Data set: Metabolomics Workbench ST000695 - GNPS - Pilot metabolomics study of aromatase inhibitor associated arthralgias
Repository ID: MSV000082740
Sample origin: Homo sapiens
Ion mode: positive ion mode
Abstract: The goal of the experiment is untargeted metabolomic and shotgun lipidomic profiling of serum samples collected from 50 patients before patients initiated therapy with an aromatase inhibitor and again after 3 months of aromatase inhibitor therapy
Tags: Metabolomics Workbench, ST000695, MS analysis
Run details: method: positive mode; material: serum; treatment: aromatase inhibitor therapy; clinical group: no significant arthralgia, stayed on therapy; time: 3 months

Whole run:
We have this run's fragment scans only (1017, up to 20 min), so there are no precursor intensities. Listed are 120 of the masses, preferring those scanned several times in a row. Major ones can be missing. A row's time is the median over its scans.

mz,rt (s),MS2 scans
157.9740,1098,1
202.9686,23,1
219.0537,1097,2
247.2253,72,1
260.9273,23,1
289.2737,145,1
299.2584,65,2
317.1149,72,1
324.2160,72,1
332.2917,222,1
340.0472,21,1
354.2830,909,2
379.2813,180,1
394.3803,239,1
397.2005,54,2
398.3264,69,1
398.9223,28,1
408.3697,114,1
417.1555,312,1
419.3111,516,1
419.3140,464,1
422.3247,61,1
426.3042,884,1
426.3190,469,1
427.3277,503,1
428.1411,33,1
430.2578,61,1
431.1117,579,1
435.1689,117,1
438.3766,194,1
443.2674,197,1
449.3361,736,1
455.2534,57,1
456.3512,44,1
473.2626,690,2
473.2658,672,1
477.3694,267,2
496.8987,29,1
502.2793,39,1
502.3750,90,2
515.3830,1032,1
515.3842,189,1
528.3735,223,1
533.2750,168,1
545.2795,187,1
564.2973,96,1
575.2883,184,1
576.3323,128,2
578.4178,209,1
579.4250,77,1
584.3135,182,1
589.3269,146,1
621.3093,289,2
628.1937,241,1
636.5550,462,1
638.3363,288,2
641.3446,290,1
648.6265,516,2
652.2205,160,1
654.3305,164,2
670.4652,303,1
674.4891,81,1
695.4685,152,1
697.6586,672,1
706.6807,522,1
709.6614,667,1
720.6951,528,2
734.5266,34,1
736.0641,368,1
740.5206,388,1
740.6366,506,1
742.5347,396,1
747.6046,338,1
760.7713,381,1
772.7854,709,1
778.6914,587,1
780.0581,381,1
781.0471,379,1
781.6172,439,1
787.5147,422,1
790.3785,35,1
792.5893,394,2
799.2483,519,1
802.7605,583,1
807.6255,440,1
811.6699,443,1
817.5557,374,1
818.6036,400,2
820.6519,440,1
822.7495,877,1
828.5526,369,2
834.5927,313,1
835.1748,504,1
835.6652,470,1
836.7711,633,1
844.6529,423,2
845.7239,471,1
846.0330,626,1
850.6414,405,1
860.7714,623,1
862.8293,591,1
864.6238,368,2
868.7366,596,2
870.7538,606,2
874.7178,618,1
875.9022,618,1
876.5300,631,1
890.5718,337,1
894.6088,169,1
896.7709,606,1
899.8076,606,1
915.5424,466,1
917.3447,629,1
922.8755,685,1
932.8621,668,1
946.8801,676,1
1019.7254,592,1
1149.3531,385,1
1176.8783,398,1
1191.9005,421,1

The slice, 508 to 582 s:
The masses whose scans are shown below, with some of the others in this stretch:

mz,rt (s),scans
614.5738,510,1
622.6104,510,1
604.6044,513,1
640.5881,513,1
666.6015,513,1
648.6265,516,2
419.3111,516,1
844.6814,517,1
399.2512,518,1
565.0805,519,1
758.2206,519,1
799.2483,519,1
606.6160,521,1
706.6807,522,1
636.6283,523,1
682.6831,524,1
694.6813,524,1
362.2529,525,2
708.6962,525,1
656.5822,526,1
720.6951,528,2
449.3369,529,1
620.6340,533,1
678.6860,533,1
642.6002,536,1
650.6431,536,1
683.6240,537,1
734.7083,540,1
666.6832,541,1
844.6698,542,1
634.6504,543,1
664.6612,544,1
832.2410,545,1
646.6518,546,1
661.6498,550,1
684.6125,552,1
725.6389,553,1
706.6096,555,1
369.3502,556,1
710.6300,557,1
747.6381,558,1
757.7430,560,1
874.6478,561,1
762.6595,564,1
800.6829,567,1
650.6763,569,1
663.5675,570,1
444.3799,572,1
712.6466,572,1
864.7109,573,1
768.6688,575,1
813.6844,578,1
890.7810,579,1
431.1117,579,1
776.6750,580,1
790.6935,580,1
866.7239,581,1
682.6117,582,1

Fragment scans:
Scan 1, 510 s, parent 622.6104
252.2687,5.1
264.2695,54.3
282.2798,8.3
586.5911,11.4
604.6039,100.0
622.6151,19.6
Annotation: Level 3: Cer 18:1;O2/22:0 | C40H79NO3 | [M+H]+. Double-bond positions are not determined.
Annotated peaks: 252.2687 C17H34N+; 264.2695 C18H34N+; 282.2798 C18H36NO+; 586.5911 C40H76NO+ (loss of 2 H2O); 604.6039 C40H78NO2+ (loss of H2O); 622.6151 precursor

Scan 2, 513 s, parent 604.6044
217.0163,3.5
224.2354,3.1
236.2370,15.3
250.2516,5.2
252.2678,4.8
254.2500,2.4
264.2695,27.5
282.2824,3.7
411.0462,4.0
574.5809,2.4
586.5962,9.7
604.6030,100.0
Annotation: Comes out with scan 1, and together they fit one molecule, C40H79NO3, as [M+H]+ there and [M+H-H2O]+ here. The ion is then C40H78NO2+.
Annotated peaks: 236.2370 C16H30N+; 252.2678 C17H34N+; 254.2500 C16H32NO+; 264.2695 C18H34N+; 586.5962 C40H76NO+ (loss of H2O); 604.6030 precursor

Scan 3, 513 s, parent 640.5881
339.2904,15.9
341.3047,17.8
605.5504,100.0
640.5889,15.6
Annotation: Likely formula C39H74O5 ([M+NH4]+, ion C39H78NO5+). (p = 1.00). Likely class: Glycerolipids.
Annotated peaks: 339.2904 C21H39O3+; 341.3047 C21H41O3+; 605.5504 C39H73O4+ (loss of H2O + NH3); 640.5889 precursor

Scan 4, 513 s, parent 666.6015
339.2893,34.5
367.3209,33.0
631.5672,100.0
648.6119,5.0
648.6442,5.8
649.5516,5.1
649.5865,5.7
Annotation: [M+NH4]+ of DG 18:1_20:1, C41H76O5 (rule-based lipid annotation). Double-bond positions are not determined.
Annotated peaks: 339.2893 C21H39O3+; 367.3209 C23H43O3+; 631.5672 C41H75O4+ (loss of H2O + NH3)

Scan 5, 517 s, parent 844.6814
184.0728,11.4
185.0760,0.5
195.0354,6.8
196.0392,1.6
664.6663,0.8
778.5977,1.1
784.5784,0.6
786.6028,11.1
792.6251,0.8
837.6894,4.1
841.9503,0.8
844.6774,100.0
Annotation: [M+H]+ of PC 40:1, C48H94NO8P (rule-based lipid annotation). Only the total of carbons and double bonds is known.
Annotated peaks: 184.0728 C5H15NO4P+; 786.6028 C44H85NO8P+ (loss of C4H10); 792.6251 C47H87NO6P+; 844.6774 precursor

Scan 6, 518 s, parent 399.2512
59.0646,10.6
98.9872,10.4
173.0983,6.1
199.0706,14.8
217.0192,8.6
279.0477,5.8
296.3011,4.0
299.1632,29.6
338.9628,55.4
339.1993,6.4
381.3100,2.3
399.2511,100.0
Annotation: Best ion formula, uncertain: C18H40O7P+.

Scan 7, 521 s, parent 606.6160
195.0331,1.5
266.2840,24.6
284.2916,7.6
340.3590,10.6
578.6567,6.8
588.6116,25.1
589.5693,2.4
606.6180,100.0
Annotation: Ion formula C40H80NO2+; adduct and structure open. (p = 1.00). Likely class: Sphingolipids.
Candidates for C40H79NO2 [M+H]+, with the chance of each: 43% N-[(E,2S,3R)-3-hydroxyoctadec-4-en-2-yl]docosanamide, CCCCCCCCCCCCCC=CC(O)C(C)NC(=O)CCCCCCCCCCCCCCCCCCCCC; 3% CCCCCCCCCCCCCC=CC(O)CCNC(=O)CCCCCCCCCCCCCCCCCCCCC (in silico); 3% CCCCCCCCCCCCCC=CCC(CO)NC(=O)CCCCCCCCCCCCCCCCCCCCC (in silico); 51% something else
Annotated peaks: 266.2840 C18H36N+; 340.3590 C22H46NO+; 588.6116 C40H78NO+ (loss of H2O); 606.6180 precursor

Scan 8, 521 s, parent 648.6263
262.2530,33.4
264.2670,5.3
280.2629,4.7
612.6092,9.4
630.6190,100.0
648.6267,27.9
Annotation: Likely formula C42H81NO3 ([M+H]+, ion C42H82NO3+). (p = 0.99). Likely class: Sphingolipids.
Annotated peaks: 262.2530 C18H32N+; 280.2629 C18H34NO+; 612.6092 C42H78NO+ (loss of 2 H2O); 630.6190 C42H80NO2+ (loss of H2O); 648.6267 precursor

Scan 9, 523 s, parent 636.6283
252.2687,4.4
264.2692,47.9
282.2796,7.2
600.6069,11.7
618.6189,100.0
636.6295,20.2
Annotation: Lipid: Cer 18:1;O2/23:0 (C41H81NO3, [M+H]+).
Annotated peaks: 252.2687 C17H34N+; 264.2692 C18H34N+; 282.2796 C18H36NO+; 600.6069 C41H78NO+ (loss of 2 H2O); 618.6189 C41H80NO2+ (loss of H2O); 636.6295 precursor

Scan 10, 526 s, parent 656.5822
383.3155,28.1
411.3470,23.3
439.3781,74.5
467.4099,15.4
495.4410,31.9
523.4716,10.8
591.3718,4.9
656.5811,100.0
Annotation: triacylglycerol; TG 36:0; C39H74O6; [M+NH4]+.
Annotated peaks: 383.3155 C23H43O4+; 411.3470 C25H47O4+; 439.3781 C27H51O4+; 467.4099 C29H55O4+ (loss of C10H23NO2); 495.4410 C31H59O4+ (loss of C8H19NO2); 523.4716 C33H63O4+ (loss of C6H15NO2); 656.5811 precursor

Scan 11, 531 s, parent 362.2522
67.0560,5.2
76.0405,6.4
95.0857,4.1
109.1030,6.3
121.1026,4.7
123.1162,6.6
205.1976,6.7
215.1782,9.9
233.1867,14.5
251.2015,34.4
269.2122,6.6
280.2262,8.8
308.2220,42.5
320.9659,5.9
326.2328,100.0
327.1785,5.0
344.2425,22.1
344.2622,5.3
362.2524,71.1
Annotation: Ion formula C18H36NO6+; adduct and structure open. (p = 0.99). Likely class: Carboxylic acids and derivatives.
Annotated peaks: 76.0405 C2H6NO2+; 95.0857 C7H11+; 121.1026 C9H13+; 123.1162 C9H15+; 251.2015 C16H27O2+; 269.2122 C16H29O3+ (loss of C2H7NO3); 280.2262 C17H30NO2+; 308.2220 C18H30NO3+ (loss of 3 H2O); 326.2328 C18H32NO4+ (loss of 2 H2O); 344.2425 C18H34NO5+ (loss of H2O); 362.2524 precursor

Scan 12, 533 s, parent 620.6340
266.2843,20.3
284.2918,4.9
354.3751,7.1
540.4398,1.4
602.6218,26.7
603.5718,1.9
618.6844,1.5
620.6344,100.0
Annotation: Ion formula C41H82NO2+; adduct and structure open. (p = 1.00). Likely class: Sphingolipids.
Candidates for C41H81NO2 [M+H]+, with the chance of each: 21% CCCCCCCCCCCCCC=CC(O)C(C)NC(=O)CCCCCCCCCCCCCCCCCCCCCC (in silico); 79% something else
Annotated peaks: 266.2843 C18H36N+; 354.3751 C23H48NO+; 602.6218 C41H80NO+ (loss of H2O); 620.6344 precursor

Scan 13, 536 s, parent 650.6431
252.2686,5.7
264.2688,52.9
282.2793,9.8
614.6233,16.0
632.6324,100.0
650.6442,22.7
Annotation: Lipid: Cer 18:1;O2/24:0 (C42H83NO3, [M+H]+). Double-bond positions are not determined.
Annotated peaks: 252.2686 C17H34N+; 264.2688 C18H34N+; 282.2793 C18H36NO+; 614.6233 C42H80NO+ (loss of 2 H2O); 632.6324 C42H82NO2+ (loss of H2O); 650.6442 precursor

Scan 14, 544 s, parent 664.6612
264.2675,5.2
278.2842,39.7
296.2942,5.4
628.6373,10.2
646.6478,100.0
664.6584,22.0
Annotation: Likely formula C43H85NO3 ([M+H]+, ion C43H86NO3+). (p = 0.99). Likely class: Sphingolipids.
Annotated peaks: 278.2842 C19H36N+; 296.2942 C19H38NO+; 628.6373 C43H82NO+ (loss of 2 H2O); 646.6478 C43H84NO2+ (loss of H2O); 664.6584 precursor

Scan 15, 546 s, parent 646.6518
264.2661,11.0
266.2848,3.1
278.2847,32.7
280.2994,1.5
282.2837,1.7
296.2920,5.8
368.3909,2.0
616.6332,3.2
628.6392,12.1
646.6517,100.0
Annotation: Comes out with scan 14, and the two masses fit one molecule, C43H85NO3, as [M+H]+ there and [M+H-H2O]+ here. The ion is then C43H84NO2+.
Annotated peaks: 266.2848 C18H36N+; 278.2847 C19H36N+; 280.2994 C19H38N+; 368.3909 C24H50NO+; 628.6392 C43H82NO+ (loss of H2O); 646.6517 precursor

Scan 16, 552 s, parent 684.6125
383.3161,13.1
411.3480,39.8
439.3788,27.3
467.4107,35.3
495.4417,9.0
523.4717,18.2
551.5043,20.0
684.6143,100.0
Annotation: [M+NH4]+ of TG 38:0, C41H78O6 (rule-based lipid annotation). Sum composition; the individual chains are not resolved.
Annotated peaks: 383.3161 C23H43O4+; 411.3480 C25H47O4+; 439.3788 C27H51O4+; 467.4107 C29H55O4+; 495.4417 C31H59O4+ (loss of C10H23NO2); 523.4717 C33H63O4+ (loss of C8H19NO2); 551.5043 C35H67O4+ (loss of C6H15NO2); 684.6143 precursor

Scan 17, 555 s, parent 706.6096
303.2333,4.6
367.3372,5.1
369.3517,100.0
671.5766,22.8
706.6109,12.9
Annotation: [M+NH4]+ of CE 20:4;O, C47H76O3. (p = 0.99).
Annotated peaks: 303.2333 C20H31O2+; 367.3372 C27H43+; 369.3517 C27H45+; 671.5766 C47H75O2+ (loss of H2O + NH3); 706.6109 precursor

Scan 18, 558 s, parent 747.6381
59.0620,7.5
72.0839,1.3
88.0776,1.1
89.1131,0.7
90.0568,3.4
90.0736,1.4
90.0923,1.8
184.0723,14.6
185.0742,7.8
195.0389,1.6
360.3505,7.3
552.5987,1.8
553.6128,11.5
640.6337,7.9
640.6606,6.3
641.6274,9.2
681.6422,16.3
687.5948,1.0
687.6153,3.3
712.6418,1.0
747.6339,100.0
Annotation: Level 3: SM 37:0;O2 | C42H87N2O6P | [M+H]+.
Annotated peaks: 90.0923 C4H12NO+; 640.6606 C41H86NO3+ (loss of CH2NO3P); 687.6153 C40H84N2O4P+ (loss of C2H4O2); 747.6339 precursor

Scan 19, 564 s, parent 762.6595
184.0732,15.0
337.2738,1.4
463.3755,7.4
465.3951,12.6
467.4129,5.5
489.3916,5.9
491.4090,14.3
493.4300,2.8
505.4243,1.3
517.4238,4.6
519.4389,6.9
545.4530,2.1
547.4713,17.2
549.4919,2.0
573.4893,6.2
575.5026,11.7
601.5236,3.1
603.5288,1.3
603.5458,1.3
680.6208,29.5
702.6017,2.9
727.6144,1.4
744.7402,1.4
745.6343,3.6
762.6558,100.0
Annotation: The ion is best explained as C47H88NO6+.
Annotated peaks: 337.2738 C21H37O3+; 465.3951 C29H53O4+; 467.4129 C29H55O4+; 491.4090 C31H55O4+; 493.4300 C31H57O4+; 505.4243 C32H57O4+; 517.4238 C33H57O4+; 547.4713 C35H63O4+; 549.4919 C35H65O4+; 573.4893 C37H65O4+ (loss of C10H23NO2); 575.5026 C37H67O4+ (loss of C10H21NO2); 601.5236 C39H69O4+ (loss of C8H19NO2); 680.6208 C42H82NO5+ (loss of C5H6O); 702.6017 C44H80NO5+ (loss of C3H8O); 745.6343 C47H85O6+ (loss of NH3); 762.6558 precursor

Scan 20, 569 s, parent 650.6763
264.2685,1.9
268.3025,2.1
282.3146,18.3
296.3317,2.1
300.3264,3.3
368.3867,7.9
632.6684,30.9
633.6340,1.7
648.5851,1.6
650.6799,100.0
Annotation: Likely formula C43H87NO2 ([M+H]+, ion C43H88NO2+). (p = 0.94). Likely class: Sphingolipids.
Candidates for C43H87NO2 [M+H]+, with the chance of each: 8% CCCCCCCCCCCCCCCCCCCCCCCC(=O)NC(CC)C(O)CCCCCCCCCCCCCCC (in silico); 7% CCCCCCCCCCCCCCCCCCCCCCCC(=O)NC(C)C(O)CCCCCCCCCCCCCCCC (in silico); 85% something else
Annotated peaks: 264.2685 C18H34N+; 268.3025 C18H38N+; 282.3146 C19H40N+; 296.3317 C20H42N+; 300.3264 C19H42NO+; 632.6684 C43H86NO+ (loss of H2O); 650.6799 precursor

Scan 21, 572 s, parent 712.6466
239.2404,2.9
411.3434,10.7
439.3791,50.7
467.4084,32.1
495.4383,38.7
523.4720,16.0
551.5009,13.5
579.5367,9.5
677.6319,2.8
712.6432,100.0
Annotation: Level 3: TG 40:0 | C43H82O6 | [M+NH4]+. Only the total of carbons and double bonds is known.
Annotated peaks: 439.3791 C27H51O4+; 467.4084 C29H55O4+; 523.4720 C33H63O4+ (loss of C10H23NO2); 579.5367 C37H71O4+ (loss of C6H15NO2); 712.6432 precursor

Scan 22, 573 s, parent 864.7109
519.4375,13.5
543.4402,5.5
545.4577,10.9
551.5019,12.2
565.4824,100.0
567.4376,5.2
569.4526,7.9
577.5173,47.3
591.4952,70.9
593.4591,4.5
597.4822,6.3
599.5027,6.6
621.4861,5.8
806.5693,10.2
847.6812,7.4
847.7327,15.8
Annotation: Best ion formula, uncertain: C55H94NO6+.
Annotated peaks: 543.4402 C35H59O4+; 545.4577 C35H61O4+; 551.5019 C35H67O4+; 565.4824 C35H65O5+; 577.5173 C37H69O4+; 593.4591 C39H61O4+; 599.5027 C39H67O4+; 621.4861 C41H65O4+; 847.6812 C55H91O6+ (loss of NH3)

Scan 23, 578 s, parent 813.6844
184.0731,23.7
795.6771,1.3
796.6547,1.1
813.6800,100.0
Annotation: Level 3: SM 42:2;O2 | C47H93N2O6P | [M+H]+. Only the total of carbons and double bonds is known.
Annotated peaks: 184.0731 C5H15NO4P+; 795.6771 C47H92N2O5P+ (loss of H2O); 813.6800 precursor

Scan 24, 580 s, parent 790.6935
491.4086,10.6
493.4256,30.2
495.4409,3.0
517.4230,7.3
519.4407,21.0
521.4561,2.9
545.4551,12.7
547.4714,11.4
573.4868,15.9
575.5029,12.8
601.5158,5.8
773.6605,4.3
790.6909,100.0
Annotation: triacylglycerol; TG 46:3; C49H88O6; [M+NH4]+. Only the total of carbons and double bonds is known.
Annotated peaks: 491.4086 C31H55O4+; 493.4256 C31H57O4+; 495.4409 C31H59O4+; 519.4407 C33H59O4+; 521.4561 C33H61O4+; 545.4551 C35H61O4+; 547.4714 C35H63O4+; 573.4868 C37H65O4+; 575.5029 C37H67O4+; 790.6909 precursor

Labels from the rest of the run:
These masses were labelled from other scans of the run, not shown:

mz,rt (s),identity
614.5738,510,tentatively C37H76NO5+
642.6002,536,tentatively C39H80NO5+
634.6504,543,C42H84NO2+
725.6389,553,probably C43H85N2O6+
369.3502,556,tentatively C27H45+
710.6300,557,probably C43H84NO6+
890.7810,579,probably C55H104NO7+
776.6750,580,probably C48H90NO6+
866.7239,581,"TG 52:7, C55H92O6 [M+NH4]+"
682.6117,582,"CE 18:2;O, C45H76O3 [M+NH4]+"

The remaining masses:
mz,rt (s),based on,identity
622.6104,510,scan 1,"Cer 18:1;O2/22:0, C40H79NO3 [M+H]+"
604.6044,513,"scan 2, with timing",probably [M+H-H2O]+ of the molecule that gives 622.6104 (Cer 18:1;O2/22:0)
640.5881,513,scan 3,probably C39H74O5 [M+NH4]+
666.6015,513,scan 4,"DG 18:1_20:1, C41H76O5 [M+NH4]+"
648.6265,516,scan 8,probably C42H81NO3 [M+H]+
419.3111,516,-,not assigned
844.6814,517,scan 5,"PC 40:1, C48H94NO8P [M+H]+"
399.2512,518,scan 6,tentatively C18H40O7P+
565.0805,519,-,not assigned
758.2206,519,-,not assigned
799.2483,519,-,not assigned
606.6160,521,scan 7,C40H80NO2+
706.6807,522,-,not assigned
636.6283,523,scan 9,"Cer 18:1;O2/23:0, C41H81NO3 [M+H]+"
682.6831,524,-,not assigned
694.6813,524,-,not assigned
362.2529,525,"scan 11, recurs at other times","C18H36NO6+ (perhaps background, or a peak's tail)"
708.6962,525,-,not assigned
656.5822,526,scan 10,"TG 36:0, C39H74O6 [M+NH4]+"
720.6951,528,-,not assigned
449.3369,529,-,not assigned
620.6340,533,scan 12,C41H82NO2+
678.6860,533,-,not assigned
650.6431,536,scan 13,"Cer 18:1;O2/24:0, C42H83NO3 [M+H]+"
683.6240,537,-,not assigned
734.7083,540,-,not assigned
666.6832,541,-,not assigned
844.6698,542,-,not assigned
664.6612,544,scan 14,probably C43H85NO3 [M+H]+
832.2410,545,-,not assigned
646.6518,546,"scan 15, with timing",probably [M+H-H2O]+ of the molecule that gives 664.6612 (C43H85NO3)
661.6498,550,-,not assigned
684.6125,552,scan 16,"TG 38:0, C41H78O6 [M+NH4]+"
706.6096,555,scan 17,"CE 20:4;O, C47H76O3 [M+NH4]+"
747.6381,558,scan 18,"SM 37:0;O2, C42H87N2O6P [M+H]+"
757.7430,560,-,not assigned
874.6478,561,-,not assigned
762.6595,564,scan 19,C47H88NO6+
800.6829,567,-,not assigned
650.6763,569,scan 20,probably C43H87NO2 [M+H]+
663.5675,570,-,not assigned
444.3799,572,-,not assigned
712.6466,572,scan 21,"TG 40:0, C43H82O6 [M+NH4]+"
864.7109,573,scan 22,tentatively C55H94NO6+
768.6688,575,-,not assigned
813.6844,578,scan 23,"SM 42:2;O2, C47H93N2O6P [M+H]+"
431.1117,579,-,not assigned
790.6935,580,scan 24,"TG 46:3, C49H88O6 [M+NH4]+"

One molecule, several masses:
- At 510 s, 2 masses probably come from one molecule, Cer 18:1;O2/22:0 (C40H79NO3): 622.6104 [M+H]+ and 604.6044 [M+H-H2O]+.
- At 544 s, 2 masses probably come from one molecule, C43H85NO3: 664.6612 [M+H]+ and 646.6518 [M+H-H2O]+.